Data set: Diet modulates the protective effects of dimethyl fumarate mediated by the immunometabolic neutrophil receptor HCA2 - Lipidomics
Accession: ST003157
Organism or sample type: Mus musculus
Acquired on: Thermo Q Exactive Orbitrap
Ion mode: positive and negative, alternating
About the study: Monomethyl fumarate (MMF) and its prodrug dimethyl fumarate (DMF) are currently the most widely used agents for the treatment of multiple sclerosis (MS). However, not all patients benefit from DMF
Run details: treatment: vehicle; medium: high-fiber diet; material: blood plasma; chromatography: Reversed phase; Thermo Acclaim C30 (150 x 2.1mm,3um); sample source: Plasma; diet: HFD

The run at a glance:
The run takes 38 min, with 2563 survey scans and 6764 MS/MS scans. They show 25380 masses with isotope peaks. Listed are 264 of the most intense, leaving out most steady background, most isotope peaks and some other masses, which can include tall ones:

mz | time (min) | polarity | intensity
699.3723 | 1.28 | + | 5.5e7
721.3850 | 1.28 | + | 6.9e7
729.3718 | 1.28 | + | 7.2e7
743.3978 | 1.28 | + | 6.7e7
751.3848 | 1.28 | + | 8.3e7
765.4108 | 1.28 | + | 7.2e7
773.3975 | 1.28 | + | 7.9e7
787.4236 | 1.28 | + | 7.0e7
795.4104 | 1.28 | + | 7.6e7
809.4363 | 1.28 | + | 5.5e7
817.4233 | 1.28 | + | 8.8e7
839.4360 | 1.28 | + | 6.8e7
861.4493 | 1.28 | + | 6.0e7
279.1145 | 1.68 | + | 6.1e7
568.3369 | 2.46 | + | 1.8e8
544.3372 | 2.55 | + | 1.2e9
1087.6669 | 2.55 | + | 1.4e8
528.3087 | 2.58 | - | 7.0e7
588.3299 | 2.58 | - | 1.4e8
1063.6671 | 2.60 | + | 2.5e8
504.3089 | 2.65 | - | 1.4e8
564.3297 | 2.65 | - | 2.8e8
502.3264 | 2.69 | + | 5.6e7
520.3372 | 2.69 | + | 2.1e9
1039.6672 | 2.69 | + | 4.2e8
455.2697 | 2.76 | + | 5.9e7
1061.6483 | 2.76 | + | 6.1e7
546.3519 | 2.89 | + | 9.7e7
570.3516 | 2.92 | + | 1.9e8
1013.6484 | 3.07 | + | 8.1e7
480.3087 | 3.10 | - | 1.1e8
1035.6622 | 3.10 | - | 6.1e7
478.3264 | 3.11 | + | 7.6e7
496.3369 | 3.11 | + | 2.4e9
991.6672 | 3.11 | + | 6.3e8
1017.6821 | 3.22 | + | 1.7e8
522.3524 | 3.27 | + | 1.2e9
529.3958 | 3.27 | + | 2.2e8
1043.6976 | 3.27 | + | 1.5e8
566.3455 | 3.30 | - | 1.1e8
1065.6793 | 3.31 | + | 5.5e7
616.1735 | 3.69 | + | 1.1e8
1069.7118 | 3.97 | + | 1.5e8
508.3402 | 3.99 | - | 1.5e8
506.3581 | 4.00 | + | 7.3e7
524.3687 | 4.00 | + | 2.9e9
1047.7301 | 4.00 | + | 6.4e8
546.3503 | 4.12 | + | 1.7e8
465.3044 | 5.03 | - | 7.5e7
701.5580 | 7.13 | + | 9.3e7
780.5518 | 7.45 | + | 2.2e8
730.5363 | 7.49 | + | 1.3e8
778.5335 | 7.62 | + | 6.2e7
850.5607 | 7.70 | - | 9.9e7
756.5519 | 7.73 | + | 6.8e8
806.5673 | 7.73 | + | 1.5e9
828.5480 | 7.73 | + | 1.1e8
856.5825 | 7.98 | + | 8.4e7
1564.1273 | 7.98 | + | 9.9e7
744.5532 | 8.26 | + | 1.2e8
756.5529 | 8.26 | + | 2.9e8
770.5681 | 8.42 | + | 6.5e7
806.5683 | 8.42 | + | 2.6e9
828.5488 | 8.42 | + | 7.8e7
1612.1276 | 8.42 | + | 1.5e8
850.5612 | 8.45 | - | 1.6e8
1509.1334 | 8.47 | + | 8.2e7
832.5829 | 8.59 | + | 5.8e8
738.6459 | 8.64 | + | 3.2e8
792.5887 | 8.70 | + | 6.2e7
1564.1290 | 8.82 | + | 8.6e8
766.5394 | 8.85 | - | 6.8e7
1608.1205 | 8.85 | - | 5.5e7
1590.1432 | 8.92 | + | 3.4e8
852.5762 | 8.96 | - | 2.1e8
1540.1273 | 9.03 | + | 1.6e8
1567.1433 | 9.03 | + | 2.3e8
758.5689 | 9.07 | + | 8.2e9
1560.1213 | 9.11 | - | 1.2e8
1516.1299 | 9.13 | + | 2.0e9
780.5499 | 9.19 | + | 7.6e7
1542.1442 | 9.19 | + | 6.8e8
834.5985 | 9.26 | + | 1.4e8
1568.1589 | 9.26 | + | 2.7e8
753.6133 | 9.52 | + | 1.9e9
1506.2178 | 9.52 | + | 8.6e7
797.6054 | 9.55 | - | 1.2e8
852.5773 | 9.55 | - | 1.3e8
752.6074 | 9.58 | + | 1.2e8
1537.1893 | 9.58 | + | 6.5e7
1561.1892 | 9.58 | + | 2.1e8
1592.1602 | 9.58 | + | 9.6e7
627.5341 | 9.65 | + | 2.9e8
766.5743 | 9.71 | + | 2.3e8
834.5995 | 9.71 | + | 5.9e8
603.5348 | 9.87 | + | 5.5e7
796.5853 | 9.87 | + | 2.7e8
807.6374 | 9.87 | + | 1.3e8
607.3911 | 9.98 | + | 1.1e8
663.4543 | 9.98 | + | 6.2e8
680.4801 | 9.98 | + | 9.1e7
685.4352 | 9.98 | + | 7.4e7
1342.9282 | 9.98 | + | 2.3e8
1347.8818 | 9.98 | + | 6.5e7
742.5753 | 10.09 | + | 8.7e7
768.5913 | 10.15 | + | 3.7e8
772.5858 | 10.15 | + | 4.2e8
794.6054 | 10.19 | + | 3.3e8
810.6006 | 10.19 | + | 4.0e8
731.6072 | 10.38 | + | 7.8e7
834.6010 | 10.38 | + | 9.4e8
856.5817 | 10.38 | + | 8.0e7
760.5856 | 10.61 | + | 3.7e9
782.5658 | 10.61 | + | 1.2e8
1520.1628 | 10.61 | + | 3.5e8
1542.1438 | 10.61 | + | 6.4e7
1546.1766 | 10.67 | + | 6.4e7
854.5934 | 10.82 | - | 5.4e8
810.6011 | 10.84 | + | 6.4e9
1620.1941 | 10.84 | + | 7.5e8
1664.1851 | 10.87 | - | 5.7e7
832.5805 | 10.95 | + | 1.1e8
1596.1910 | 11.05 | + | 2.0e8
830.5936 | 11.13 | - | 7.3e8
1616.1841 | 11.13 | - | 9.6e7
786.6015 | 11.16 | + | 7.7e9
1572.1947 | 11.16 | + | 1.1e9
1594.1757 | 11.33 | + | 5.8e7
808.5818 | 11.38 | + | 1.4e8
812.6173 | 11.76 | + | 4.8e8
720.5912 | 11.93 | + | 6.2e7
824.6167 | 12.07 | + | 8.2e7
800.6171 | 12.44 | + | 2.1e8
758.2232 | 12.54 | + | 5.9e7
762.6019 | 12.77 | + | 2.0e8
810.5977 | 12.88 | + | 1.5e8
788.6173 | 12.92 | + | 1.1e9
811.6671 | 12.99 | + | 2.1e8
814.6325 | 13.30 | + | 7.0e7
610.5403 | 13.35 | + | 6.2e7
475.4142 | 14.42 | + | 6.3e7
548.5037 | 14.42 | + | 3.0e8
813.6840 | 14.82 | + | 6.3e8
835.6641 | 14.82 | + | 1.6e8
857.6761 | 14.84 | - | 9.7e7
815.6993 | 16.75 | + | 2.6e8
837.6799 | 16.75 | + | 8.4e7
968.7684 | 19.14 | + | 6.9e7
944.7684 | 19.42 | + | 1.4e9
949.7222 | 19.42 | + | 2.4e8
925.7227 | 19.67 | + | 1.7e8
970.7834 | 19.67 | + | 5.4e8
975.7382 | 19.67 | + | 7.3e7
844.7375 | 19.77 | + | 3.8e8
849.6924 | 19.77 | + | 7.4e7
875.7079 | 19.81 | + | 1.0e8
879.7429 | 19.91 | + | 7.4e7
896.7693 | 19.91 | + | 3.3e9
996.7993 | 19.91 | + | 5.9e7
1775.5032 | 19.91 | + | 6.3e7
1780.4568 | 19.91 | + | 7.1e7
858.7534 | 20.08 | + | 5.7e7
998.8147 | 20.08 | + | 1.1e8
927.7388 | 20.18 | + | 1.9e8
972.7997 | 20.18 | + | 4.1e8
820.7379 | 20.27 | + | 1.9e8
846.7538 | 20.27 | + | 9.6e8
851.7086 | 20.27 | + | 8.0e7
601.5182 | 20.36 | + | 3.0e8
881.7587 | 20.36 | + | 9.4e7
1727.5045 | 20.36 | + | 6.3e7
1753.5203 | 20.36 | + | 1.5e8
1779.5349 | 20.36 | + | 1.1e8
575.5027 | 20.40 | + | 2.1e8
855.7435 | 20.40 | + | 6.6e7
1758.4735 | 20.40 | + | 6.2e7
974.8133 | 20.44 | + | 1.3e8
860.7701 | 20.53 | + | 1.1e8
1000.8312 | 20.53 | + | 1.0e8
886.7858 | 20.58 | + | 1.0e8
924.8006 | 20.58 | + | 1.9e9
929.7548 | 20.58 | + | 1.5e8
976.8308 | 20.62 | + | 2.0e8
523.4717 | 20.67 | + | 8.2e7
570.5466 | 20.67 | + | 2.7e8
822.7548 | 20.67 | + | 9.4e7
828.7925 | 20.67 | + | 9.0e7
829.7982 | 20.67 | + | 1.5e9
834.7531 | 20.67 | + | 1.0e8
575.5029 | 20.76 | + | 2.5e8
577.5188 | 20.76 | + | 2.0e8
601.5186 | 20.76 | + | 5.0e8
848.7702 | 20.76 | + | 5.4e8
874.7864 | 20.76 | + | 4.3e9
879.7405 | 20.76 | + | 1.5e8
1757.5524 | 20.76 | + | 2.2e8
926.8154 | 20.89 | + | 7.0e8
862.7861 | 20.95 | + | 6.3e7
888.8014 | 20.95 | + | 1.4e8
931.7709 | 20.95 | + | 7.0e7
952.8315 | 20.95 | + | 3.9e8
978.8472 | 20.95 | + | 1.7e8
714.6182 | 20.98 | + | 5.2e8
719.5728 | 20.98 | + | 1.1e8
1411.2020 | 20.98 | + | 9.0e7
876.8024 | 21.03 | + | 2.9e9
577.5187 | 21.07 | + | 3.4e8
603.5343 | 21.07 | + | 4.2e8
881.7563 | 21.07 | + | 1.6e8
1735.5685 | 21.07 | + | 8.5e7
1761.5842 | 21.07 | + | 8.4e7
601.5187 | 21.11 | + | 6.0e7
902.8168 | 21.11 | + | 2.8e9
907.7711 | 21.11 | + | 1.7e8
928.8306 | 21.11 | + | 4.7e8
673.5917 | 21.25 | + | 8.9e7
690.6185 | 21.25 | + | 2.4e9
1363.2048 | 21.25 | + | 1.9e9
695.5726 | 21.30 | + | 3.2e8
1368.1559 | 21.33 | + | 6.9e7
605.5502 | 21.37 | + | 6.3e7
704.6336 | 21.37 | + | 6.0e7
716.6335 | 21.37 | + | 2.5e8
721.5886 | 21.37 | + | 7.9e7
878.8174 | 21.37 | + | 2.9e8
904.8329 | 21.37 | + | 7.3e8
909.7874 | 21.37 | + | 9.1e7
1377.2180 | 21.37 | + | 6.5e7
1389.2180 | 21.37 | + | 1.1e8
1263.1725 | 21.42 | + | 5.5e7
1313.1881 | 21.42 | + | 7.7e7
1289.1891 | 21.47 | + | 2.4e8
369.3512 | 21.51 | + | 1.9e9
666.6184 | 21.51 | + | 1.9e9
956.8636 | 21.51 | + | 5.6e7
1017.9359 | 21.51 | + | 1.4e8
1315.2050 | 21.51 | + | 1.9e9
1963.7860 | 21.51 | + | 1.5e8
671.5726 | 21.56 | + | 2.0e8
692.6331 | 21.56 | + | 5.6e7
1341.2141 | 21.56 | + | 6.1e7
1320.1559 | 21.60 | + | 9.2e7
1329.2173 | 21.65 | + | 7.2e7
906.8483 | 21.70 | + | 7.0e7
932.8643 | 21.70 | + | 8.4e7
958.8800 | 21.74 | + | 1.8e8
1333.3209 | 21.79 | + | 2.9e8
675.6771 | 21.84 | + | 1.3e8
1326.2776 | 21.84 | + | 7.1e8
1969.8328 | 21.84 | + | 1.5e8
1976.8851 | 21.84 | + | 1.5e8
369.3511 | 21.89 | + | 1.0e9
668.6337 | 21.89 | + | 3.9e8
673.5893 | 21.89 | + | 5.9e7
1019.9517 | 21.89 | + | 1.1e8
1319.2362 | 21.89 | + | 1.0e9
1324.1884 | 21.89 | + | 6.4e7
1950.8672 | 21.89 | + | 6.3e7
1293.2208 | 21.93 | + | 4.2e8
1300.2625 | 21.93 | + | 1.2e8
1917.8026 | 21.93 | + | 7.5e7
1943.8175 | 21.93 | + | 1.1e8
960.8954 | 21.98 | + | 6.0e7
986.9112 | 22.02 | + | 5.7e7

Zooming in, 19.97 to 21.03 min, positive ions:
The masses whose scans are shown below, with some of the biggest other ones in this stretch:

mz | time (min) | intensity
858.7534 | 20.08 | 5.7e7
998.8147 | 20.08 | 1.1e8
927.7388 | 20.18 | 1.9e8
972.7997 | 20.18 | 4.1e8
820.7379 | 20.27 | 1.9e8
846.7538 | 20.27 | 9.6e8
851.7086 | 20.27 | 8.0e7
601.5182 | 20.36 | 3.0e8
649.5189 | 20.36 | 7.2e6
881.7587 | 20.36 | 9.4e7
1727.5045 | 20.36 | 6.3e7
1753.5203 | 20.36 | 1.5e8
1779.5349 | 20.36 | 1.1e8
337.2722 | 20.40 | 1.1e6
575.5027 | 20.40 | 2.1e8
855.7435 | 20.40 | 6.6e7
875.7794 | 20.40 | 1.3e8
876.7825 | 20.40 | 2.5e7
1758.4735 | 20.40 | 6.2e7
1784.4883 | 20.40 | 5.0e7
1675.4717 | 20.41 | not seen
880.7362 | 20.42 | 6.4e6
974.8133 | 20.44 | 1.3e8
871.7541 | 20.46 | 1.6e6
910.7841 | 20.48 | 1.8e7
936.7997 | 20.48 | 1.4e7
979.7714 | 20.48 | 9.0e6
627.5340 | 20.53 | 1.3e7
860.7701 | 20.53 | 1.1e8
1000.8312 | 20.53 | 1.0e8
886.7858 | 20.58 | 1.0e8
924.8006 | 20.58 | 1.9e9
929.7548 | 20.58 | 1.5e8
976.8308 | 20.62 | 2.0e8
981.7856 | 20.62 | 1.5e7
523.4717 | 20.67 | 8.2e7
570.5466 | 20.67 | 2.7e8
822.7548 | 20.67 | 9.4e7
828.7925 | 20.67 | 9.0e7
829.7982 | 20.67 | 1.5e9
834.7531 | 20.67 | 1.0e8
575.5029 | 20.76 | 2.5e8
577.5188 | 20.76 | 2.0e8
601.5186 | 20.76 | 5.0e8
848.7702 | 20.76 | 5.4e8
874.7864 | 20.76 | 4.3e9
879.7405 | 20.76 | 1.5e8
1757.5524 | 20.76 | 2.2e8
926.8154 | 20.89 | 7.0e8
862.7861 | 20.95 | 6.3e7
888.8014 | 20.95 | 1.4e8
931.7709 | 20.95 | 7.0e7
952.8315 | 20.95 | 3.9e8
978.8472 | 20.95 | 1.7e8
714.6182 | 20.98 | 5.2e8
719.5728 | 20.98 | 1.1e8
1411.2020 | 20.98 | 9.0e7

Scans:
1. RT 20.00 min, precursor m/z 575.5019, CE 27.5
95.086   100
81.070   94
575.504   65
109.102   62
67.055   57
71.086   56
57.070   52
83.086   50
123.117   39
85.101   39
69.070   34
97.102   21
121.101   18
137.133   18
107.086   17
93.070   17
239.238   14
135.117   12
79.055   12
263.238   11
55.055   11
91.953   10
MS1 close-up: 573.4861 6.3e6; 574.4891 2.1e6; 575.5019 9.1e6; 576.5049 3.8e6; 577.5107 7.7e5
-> Ion formula C37H67O4+; adduct and structure open. Class: Glycerolipids.
Peaks:
55.055 = C4H7+
57.070 = C4H9+
67.055 = C5H7+
69.070 = C5H9+
71.086 = C5H11+
79.055 = C6H7+
81.070 = C6H9+
83.086 = C6H11+
85.101 = C6H13+
93.070 = C7H9+
95.086 = C7H11+
97.102 = C7H13+
107.086 = C8H11+
109.102 = C8H13+
121.101 = C9H13+
123.117 = C9H15+
135.117 = C10H15+
137.133 = C10H17+
239.238 = C16H31O+
263.238 = C18H31O+
575.504 = C37H67O4+ (precursor)

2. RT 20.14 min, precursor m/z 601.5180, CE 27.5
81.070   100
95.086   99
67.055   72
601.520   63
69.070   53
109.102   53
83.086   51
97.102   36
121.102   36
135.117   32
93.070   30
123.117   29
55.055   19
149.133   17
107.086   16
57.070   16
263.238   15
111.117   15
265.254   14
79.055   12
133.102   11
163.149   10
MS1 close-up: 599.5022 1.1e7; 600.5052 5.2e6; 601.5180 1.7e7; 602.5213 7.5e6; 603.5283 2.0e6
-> Likely formula C39H70O5 ([M+H-H2O]+, ion C39H69O4+). Class: Glycerolipids.
Peaks:
55.055 = C4H7+
57.070 = C4H9+
67.055 = C5H7+
69.070 = C5H9+
79.055 = C6H7+
81.070 = C6H9+
83.086 = C6H11+
93.070 = C7H9+
95.086 = C7H11+
97.102 = C7H13+
107.086 = C8H11+
109.102 = C8H13+
111.117 = C8H15+
121.102 = C9H13+
123.117 = C9H15+
133.102 = C10H13+
135.117 = C10H15+
149.133 = C11H17+
163.149 = C12H19+
263.238 = C18H31O+
265.254 = C18H33O+
601.520 = C39H69O4+ (precursor)

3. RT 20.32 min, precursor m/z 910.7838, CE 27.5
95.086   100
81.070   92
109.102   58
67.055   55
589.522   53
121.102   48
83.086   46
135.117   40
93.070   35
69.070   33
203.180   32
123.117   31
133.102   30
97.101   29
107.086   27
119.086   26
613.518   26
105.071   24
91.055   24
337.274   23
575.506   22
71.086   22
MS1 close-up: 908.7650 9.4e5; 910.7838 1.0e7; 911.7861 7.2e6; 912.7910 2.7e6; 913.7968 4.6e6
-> Level 3: TG 55:6 | C58H100O6 | [M+NH4]+.
Peaks:
67.055 = C5H7+
69.070 = C5H9+
71.086 = C5H11+
81.070 = C6H9+
83.086 = C6H11+
91.055 = C7H7+
93.070 = C7H9+
95.086 = C7H11+
97.101 = C7H13+
105.071 = C8H9+
107.086 = C8H11+
109.102 = C8H13+
119.086 = C9H11+
121.102 = C9H13+
123.117 = C9H15+
133.102 = C10H13+
135.117 = C10H15+
203.180 = C15H23+
337.274 = C21H37O3+
575.506 = C37H67O4+
589.522 = C38H69O4+
613.518 = C40H69O4+

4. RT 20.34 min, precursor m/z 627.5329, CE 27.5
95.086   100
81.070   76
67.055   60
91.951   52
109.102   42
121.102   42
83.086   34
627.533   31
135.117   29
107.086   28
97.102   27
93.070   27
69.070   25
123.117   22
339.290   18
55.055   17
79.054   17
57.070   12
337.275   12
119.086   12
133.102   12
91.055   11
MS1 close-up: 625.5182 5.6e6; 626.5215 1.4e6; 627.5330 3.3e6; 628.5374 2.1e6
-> Likely formula C41H72O5 ([M+H-H2O]+, ion C41H71O4+). Class: Glycerolipids.
Peaks:
55.055 = C4H7+
57.070 = C4H9+
67.055 = C5H7+
69.070 = C5H9+
79.054 = C6H7+
81.070 = C6H9+
83.086 = C6H11+
91.055 = C7H7+
93.070 = C7H9+
95.086 = C7H11+
97.102 = C7H13+
107.086 = C8H11+
109.102 = C8H13+
119.086 = C9H11+
121.102 = C9H13+
123.117 = C9H15+
133.102 = C10H13+
135.117 = C10H15+
337.275 = C21H37O3+
339.290 = C21H39O3+
627.533 = C41H71O4+ (precursor)

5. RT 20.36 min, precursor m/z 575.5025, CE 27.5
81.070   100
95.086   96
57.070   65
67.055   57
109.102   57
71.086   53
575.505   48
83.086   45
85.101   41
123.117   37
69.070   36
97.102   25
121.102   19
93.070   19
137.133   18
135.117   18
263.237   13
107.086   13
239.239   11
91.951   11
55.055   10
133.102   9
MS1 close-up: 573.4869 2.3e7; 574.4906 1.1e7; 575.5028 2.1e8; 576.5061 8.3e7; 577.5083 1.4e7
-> Ion formula C37H67O4+; adduct and structure open. Class: Glycerolipids.
Peaks:
55.055 = C4H7+
57.070 = C4H9+
67.055 = C5H7+
69.070 = C5H9+
71.086 = C5H11+
81.070 = C6H9+
83.086 = C6H11+
85.101 = C6H13+
93.070 = C7H9+
95.086 = C7H11+
97.102 = C7H13+
107.086 = C8H11+
109.102 = C8H13+
121.102 = C9H13+
123.117 = C9H15+
133.102 = C10H13+
135.117 = C10H15+
137.133 = C10H17+
239.239 = C16H31O+
263.237 = C18H31O+
575.505 = C37H67O4+ (precursor)

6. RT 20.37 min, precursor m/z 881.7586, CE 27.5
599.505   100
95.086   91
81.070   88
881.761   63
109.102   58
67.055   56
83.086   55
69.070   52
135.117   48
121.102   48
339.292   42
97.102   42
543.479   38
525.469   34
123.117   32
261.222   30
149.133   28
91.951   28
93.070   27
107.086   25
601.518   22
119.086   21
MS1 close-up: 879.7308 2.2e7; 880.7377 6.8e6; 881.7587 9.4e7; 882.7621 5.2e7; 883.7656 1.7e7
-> Tentative composition C57H101O6+.
Peaks:
67.055 = C5H7+
69.070 = C5H9+
81.070 = C6H9+
83.086 = C6H11+
93.070 = C7H9+
95.086 = C7H11+
97.102 = C7H13+
107.086 = C8H11+
109.102 = C8H13+
119.086 = C9H11+
121.102 = C9H13+
123.117 = C9H15+
135.117 = C10H15+
149.133 = C11H17+
261.222 = C18H29O+
339.292 = C21H39O3+
525.469 = C36H61O2+
543.479 = C36H63O3+
599.505 = C39H67O4+
601.518 = C39H69O4+
881.761 = C57H101O6+ (precursor)

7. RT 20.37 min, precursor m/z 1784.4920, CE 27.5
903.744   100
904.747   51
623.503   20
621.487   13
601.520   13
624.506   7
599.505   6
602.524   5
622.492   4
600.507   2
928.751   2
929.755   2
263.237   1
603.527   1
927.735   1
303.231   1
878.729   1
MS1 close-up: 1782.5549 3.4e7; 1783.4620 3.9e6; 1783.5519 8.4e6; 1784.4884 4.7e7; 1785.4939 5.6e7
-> Comes out with scan 6, and together they fit one molecule, C57H100O6, as [M+H]+ there and [2M+Na]+ here. That would make the ion C114H200NaO12+.

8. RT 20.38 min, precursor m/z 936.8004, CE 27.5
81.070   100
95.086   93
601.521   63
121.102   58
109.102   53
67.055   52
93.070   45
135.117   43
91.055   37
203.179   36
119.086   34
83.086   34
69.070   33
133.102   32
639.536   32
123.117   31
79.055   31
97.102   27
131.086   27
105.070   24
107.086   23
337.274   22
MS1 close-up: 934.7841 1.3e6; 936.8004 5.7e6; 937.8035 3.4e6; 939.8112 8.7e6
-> Ion formula C60H106NO6+; adduct and structure open. Class: Glycerolipids.
Peaks:
67.055 = C5H7+
69.070 = C5H9+
79.055 = C6H7+
81.070 = C6H9+
83.086 = C6H11+
91.055 = C7H7+
93.070 = C7H9+
95.086 = C7H11+
97.102 = C7H13+
105.070 = C8H9+
107.086 = C8H11+
109.102 = C8H13+
119.086 = C9H11+
121.102 = C9H13+
123.117 = C9H15+
131.086 = C10H11+
133.102 = C10H13+
135.117 = C10H15+
203.179 = C15H23+
337.274 = C21H37O3+
601.521 = C39H69O4+
639.536 = C42H71O4+

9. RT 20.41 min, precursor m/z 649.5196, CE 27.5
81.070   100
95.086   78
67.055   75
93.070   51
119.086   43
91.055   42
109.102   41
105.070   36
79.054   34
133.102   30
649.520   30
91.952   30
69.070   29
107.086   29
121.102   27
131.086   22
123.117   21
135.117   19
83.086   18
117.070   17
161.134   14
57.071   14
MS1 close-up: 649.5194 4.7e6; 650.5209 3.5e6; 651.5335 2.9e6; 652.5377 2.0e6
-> Likely formula C43H70O5 ([M+H-H2O]+, ion C43H69O4+). Class: Glycerolipids.
Peaks:
57.071 = C4H9+
67.055 = C5H7+
69.070 = C5H9+
79.054 = C6H7+
81.070 = C6H9+
83.086 = C6H11+
91.055 = C7H7+
93.070 = C7H9+
95.086 = C7H11+
105.070 = C8H9+
107.086 = C8H11+
109.102 = C8H13+
117.070 = C9H9+
119.086 = C9H11+
121.102 = C9H13+
123.117 = C9H15+
131.086 = C10H11+
133.102 = C10H13+
135.117 = C10H15+
161.134 = C12H17+
649.520 = C43H69O4+ (precursor)

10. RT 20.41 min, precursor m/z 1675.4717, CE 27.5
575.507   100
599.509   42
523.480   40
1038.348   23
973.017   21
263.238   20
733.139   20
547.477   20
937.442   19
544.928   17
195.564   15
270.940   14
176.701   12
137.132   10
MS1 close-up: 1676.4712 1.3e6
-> Ion formula C106H196NO12+; adduct and structure open. This ion alone may not settle the call. Much of the strong signal is not assigned to this ion.

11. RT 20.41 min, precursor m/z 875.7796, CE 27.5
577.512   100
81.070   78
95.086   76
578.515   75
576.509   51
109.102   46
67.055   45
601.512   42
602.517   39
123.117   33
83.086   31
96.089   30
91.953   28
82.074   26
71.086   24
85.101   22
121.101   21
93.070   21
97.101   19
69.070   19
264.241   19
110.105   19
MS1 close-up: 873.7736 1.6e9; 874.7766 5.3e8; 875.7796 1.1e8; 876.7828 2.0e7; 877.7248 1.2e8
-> Tentative composition C54H103N2O6+. This ion alone may not settle the call.
Peaks:
67.055 = C5H7+
69.070 = C5H9+
71.086 = C5H11+
81.070 = C6H9+
83.086 = C6H11+
85.101 = C6H13+
93.070 = C7H9+
95.086 = C7H11+
97.101 = C7H13+
109.102 = C8H13+
121.101 = C9H13+
123.117 = C9H15+
578.515 = C36H68NO4+
601.512 = C34H69N2O6+
602.517 = C38H68NO4+

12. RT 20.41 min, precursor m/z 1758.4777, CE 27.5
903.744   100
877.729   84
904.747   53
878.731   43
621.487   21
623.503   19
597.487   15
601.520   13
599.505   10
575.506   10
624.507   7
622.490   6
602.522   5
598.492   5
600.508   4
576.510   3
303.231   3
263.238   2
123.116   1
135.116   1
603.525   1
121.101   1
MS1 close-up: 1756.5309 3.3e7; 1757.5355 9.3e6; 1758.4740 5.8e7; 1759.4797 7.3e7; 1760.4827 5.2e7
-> Tentative composition C114H197O12+. This ion alone may not settle the call. Much of the strong signal is not assigned to this ion.

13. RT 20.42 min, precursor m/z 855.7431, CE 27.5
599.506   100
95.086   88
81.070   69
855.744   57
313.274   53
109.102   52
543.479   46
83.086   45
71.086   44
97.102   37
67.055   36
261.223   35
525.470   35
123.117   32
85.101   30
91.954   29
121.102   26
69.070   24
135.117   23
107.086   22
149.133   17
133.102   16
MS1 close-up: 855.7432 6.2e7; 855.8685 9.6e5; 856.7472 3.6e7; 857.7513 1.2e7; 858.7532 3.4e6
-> Likely formula C55H98O6 ([M+H]+, ion C55H99O6+). Class: Glycerolipids.
Peaks:
67.055 = C5H7+
69.070 = C5H9+
71.086 = C5H11+
81.070 = C6H9+
83.086 = C6H11+
85.101 = C6H13+
95.086 = C7H11+
97.102 = C7H13+
107.086 = C8H11+
109.102 = C8H13+
121.102 = C9H13+
123.117 = C9H15+
133.102 = C10H13+
135.117 = C10H15+
149.133 = C11H17+
261.223 = C18H29O+
313.274 = C19H37O3+
525.470 = C36H61O2+
543.479 = C36H63O3+
599.506 = C39H67O4+
855.744 = C55H99O6+ (precursor)

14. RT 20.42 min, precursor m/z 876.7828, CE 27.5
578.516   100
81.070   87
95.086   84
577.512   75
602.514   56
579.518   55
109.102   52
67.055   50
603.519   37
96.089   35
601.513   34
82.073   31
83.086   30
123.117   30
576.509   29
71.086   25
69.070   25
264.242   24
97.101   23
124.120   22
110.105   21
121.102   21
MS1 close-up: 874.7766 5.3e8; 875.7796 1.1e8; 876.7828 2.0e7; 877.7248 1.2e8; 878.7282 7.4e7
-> Small ions: 123.117 C9H15+, 121.102 C9H13+, 109.102 C8H13+, 97.101 C7H13+, 95.086 C7H11+, 83.086 C6H11+, 81.070 C6H9+, 71.086 C5H11+, 69.070 C5H9+, 67.055 C5H7+.

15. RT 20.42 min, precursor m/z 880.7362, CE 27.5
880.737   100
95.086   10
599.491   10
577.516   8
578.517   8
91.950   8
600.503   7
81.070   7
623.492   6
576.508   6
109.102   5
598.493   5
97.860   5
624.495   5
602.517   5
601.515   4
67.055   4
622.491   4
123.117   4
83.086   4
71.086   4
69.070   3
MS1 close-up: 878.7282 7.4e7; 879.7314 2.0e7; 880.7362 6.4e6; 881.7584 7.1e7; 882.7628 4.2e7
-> Tentative composition C56H98NO6+. A better scan would help confirm this.
Peaks:
67.055 = C5H7+
69.070 = C5H9+
71.086 = C5H11+
81.070 = C6H9+
83.086 = C6H11+
95.086 = C7H11+
109.102 = C8H13+
123.117 = C9H15+
578.517 = C36H68NO4+
600.503 = C38H66NO4+
602.517 = C38H68NO4+
880.737 = C56H98NO6+ (precursor)

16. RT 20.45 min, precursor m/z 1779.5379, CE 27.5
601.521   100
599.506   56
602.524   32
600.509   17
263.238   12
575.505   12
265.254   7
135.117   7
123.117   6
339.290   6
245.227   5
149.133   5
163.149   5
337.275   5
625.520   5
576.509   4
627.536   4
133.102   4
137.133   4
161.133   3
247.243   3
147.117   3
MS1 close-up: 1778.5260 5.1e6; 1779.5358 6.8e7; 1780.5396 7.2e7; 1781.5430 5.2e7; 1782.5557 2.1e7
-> Appears at about the same time as scan 6, and together they fit one molecule, C57H100O6, as [M+H]+ there and [2M+NH4]+ here. So this ion is probably C114H204NO12+.

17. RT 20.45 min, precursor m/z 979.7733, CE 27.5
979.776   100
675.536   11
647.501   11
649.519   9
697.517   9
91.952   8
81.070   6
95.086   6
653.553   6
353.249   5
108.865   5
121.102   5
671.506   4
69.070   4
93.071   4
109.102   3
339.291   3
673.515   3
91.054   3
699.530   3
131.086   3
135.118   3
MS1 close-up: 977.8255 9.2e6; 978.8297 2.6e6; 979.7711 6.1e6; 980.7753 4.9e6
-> Tentative composition C63H104NaO6+.
Peaks:
69.070 = C5H9+
81.070 = C6H9+
91.054 = C7H7+
93.071 = C7H9+
95.086 = C7H11+
109.102 = C8H13+
121.102 = C9H13+
131.086 = C10H11+
135.118 = C10H15+
673.515 = C43H70NaO4+
699.530 = C45H72NaO4+
979.776 = C63H104NaO6+ (precursor)

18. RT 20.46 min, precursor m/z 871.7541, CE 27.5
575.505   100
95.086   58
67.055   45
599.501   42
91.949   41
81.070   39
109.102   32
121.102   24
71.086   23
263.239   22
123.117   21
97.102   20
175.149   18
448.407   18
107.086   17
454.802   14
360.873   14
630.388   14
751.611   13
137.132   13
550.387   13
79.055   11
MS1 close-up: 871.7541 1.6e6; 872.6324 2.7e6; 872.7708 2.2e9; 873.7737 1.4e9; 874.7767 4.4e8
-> Tentative composition C55H100NO6+.

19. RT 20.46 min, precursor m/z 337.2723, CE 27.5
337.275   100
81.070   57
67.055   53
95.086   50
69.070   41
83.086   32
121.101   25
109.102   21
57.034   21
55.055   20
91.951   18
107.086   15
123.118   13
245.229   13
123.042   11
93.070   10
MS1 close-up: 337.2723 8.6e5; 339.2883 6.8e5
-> Tentative composition C21H37O3+.
Peaks:
55.055 = C4H7+
57.034 = C3H5O+
67.055 = C5H7+
69.070 = C5H9+
81.070 = C6H9+
83.086 = C6H11+
93.070 = C7H9+
95.086 = C7H11+
107.086 = C8H11+
109.102 = C8H13+
121.101 = C9H13+
123.118 = C9H15+
245.229 = C18H29+ loss of C3H8O3
337.275 = C21H37O3+ (precursor)

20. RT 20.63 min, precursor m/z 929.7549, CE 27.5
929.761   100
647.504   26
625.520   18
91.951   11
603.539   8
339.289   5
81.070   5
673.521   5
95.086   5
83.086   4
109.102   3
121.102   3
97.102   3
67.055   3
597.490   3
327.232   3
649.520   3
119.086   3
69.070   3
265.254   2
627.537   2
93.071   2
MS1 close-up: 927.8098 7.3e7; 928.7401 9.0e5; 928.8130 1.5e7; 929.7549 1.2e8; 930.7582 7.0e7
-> Tentative composition C59H102NaO6+.
Peaks:
67.055 = C5H7+
69.070 = C5H9+
81.070 = C6H9+
83.086 = C6H11+
93.071 = C7H9+
95.086 = C7H11+
97.102 = C7H13+
109.102 = C8H13+
119.086 = C9H11+
121.102 = C9H13+
265.254 = C18H33O+
673.521 = C43H70NaO4+
929.761 = C59H102NaO6+ (precursor)

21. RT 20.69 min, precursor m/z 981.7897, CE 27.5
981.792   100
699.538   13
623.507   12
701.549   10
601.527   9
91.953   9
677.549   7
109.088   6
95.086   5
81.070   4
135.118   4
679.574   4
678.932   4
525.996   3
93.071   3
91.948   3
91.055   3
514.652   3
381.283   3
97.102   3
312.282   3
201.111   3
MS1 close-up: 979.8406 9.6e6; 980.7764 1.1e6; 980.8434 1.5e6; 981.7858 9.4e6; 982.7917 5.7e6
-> Tentative composition C63H106NaO6+.
Peaks:
81.070 = C6H9+
91.055 = C7H7+
93.071 = C7H9+
95.086 = C7H11+
97.102 = C7H13+
135.118 = C10H15+
201.111 = C8H18NaO4+
381.283 = C26H37O2+
981.792 = C63H106NaO6+ (precursor)

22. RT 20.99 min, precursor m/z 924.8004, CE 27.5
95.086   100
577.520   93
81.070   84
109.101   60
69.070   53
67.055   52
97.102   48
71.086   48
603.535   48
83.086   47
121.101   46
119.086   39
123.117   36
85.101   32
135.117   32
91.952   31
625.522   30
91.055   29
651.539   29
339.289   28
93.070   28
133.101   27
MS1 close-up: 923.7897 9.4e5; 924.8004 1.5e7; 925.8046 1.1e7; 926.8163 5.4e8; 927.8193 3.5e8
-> Tentative composition C59H106NO6+.
Peaks:
67.055 = C5H7+
69.070 = C5H9+
71.086 = C5H11+
81.070 = C6H9+
83.086 = C6H11+
85.101 = C6H13+
91.055 = C7H7+
93.070 = C7H9+
95.086 = C7H11+
97.102 = C7H13+
109.101 = C8H13+
119.086 = C9H11+
121.101 = C9H13+
123.117 = C9H15+
133.101 = C10H13+
135.117 = C10H15+
339.289 = C21H39O3+
577.520 = C37H69O4+
603.535 = C39H71O4+
625.522 = C41H69O4+
651.539 = C43H71O4+

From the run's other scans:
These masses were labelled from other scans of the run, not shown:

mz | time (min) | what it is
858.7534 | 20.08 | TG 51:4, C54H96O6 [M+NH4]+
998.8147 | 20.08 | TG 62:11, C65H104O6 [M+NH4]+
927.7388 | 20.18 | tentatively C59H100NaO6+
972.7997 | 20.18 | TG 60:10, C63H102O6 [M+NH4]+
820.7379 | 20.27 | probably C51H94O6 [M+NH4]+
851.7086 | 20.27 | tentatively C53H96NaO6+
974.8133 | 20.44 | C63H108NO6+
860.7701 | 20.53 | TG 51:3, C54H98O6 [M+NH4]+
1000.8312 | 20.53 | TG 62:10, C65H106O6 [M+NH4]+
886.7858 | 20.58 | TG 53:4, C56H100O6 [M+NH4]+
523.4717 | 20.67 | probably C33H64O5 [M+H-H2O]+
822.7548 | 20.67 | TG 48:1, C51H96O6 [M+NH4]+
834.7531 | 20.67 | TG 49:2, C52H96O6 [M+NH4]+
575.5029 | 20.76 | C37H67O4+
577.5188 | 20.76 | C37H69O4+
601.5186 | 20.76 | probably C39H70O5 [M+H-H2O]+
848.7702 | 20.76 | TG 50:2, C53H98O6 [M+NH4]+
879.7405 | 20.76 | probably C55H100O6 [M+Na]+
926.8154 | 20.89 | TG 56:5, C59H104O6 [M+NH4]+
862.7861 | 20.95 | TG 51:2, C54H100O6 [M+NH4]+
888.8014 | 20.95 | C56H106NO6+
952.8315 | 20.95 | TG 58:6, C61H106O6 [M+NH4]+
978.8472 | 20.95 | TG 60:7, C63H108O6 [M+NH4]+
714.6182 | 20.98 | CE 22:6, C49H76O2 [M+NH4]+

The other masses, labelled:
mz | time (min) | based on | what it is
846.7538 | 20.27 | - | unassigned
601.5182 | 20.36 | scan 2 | probably C39H70O5 [M+H-H2O]+
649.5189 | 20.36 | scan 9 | probably C43H70O5 [M+H-H2O]+
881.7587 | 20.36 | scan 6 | tentatively C57H101O6+, which with 1784.4883 and 1779.5349 fits [M+H]+ of C57H100O6
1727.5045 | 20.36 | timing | probably [2M+NH4]+ of the molecule that gives 855.7435 (C55H98O6)
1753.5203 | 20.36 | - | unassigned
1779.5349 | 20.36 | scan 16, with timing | probably [2M+NH4]+ of the molecule that gives 881.7587 (tentatively C57H100O6)
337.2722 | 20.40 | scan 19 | tentatively C21H37O3+
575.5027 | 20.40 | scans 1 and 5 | C37H67O4+
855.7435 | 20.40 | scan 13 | probably C55H98O6 [M+H]+
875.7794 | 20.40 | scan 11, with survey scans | probably an isotope peak of 872.7704, and not the ion that its scan alone suggests
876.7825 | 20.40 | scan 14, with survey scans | probably an isotope peak of 872.7704
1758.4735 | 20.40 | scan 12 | tentatively C114H197O12+ (the spectrum may be mixed)
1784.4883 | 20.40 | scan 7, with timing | probably [2M+Na]+ of the molecule that gives 881.7587 (tentatively C57H100O6)
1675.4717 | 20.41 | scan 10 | probably C106H196NO12+ (the spectrum may be mixed) (not in the survey scan, so doubtful)
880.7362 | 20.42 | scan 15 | tentatively C56H98NO6+
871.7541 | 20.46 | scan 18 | perhaps an isotope peak of C55H100NO6+
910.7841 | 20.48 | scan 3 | TG 55:6, C58H100O6 [M+NH4]+
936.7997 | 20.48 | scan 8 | C60H106NO6+
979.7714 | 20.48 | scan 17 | tentatively C63H104NaO6+
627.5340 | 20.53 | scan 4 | probably C41H72O5 [M+H-H2O]+
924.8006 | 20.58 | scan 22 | tentatively C59H106NO6+
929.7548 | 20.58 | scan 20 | tentatively C59H102NaO6+
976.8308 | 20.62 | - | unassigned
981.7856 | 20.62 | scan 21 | tentatively C63H106NaO6+
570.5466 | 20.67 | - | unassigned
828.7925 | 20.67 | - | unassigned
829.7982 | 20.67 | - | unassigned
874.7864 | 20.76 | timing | probably [M+NH4]+ of the molecule that gives 879.7405 (C55H100O6)
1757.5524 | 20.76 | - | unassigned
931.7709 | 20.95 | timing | probably [M+Na]+ of the molecule that gives 926.8154 (TG 56:5)
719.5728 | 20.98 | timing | probably [M+Na]+ of the molecule that gives 714.6182 (CE 22:6)
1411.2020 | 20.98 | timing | probably [2M+NH4]+ of the molecule that gives 714.6182 (CE 22:6)

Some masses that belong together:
- At 20.36 min, 3 masses probably come from one molecule, C57H100O6: 881.7587 [M+H]+, 1784.4883 [2M+Na]+ and 1779.5349 [2M+NH4]+.
- At 20.40 min, 2 masses probably come from one molecule, C55H98O6: 855.7435 [M+H]+ and 1727.5045 [2M+NH4]+.
- At 20.76 min, 2 masses probably come from one molecule, C55H100O6: 879.7405 [M+Na]+ and 874.7864 [M+NH4]+.
- At 20.89 min, 2 masses probably come from one molecule, TG 56:5 (C59H104O6): 926.8154 [M+NH4]+ and 931.7709 [M+Na]+.
- At 20.98 min, 3 masses probably come from one molecule, CE 22:6 (C49H76O2): 714.6182 [M+NH4]+, 719.5728 [M+Na]+ and 1411.2020 [2M+NH4]+.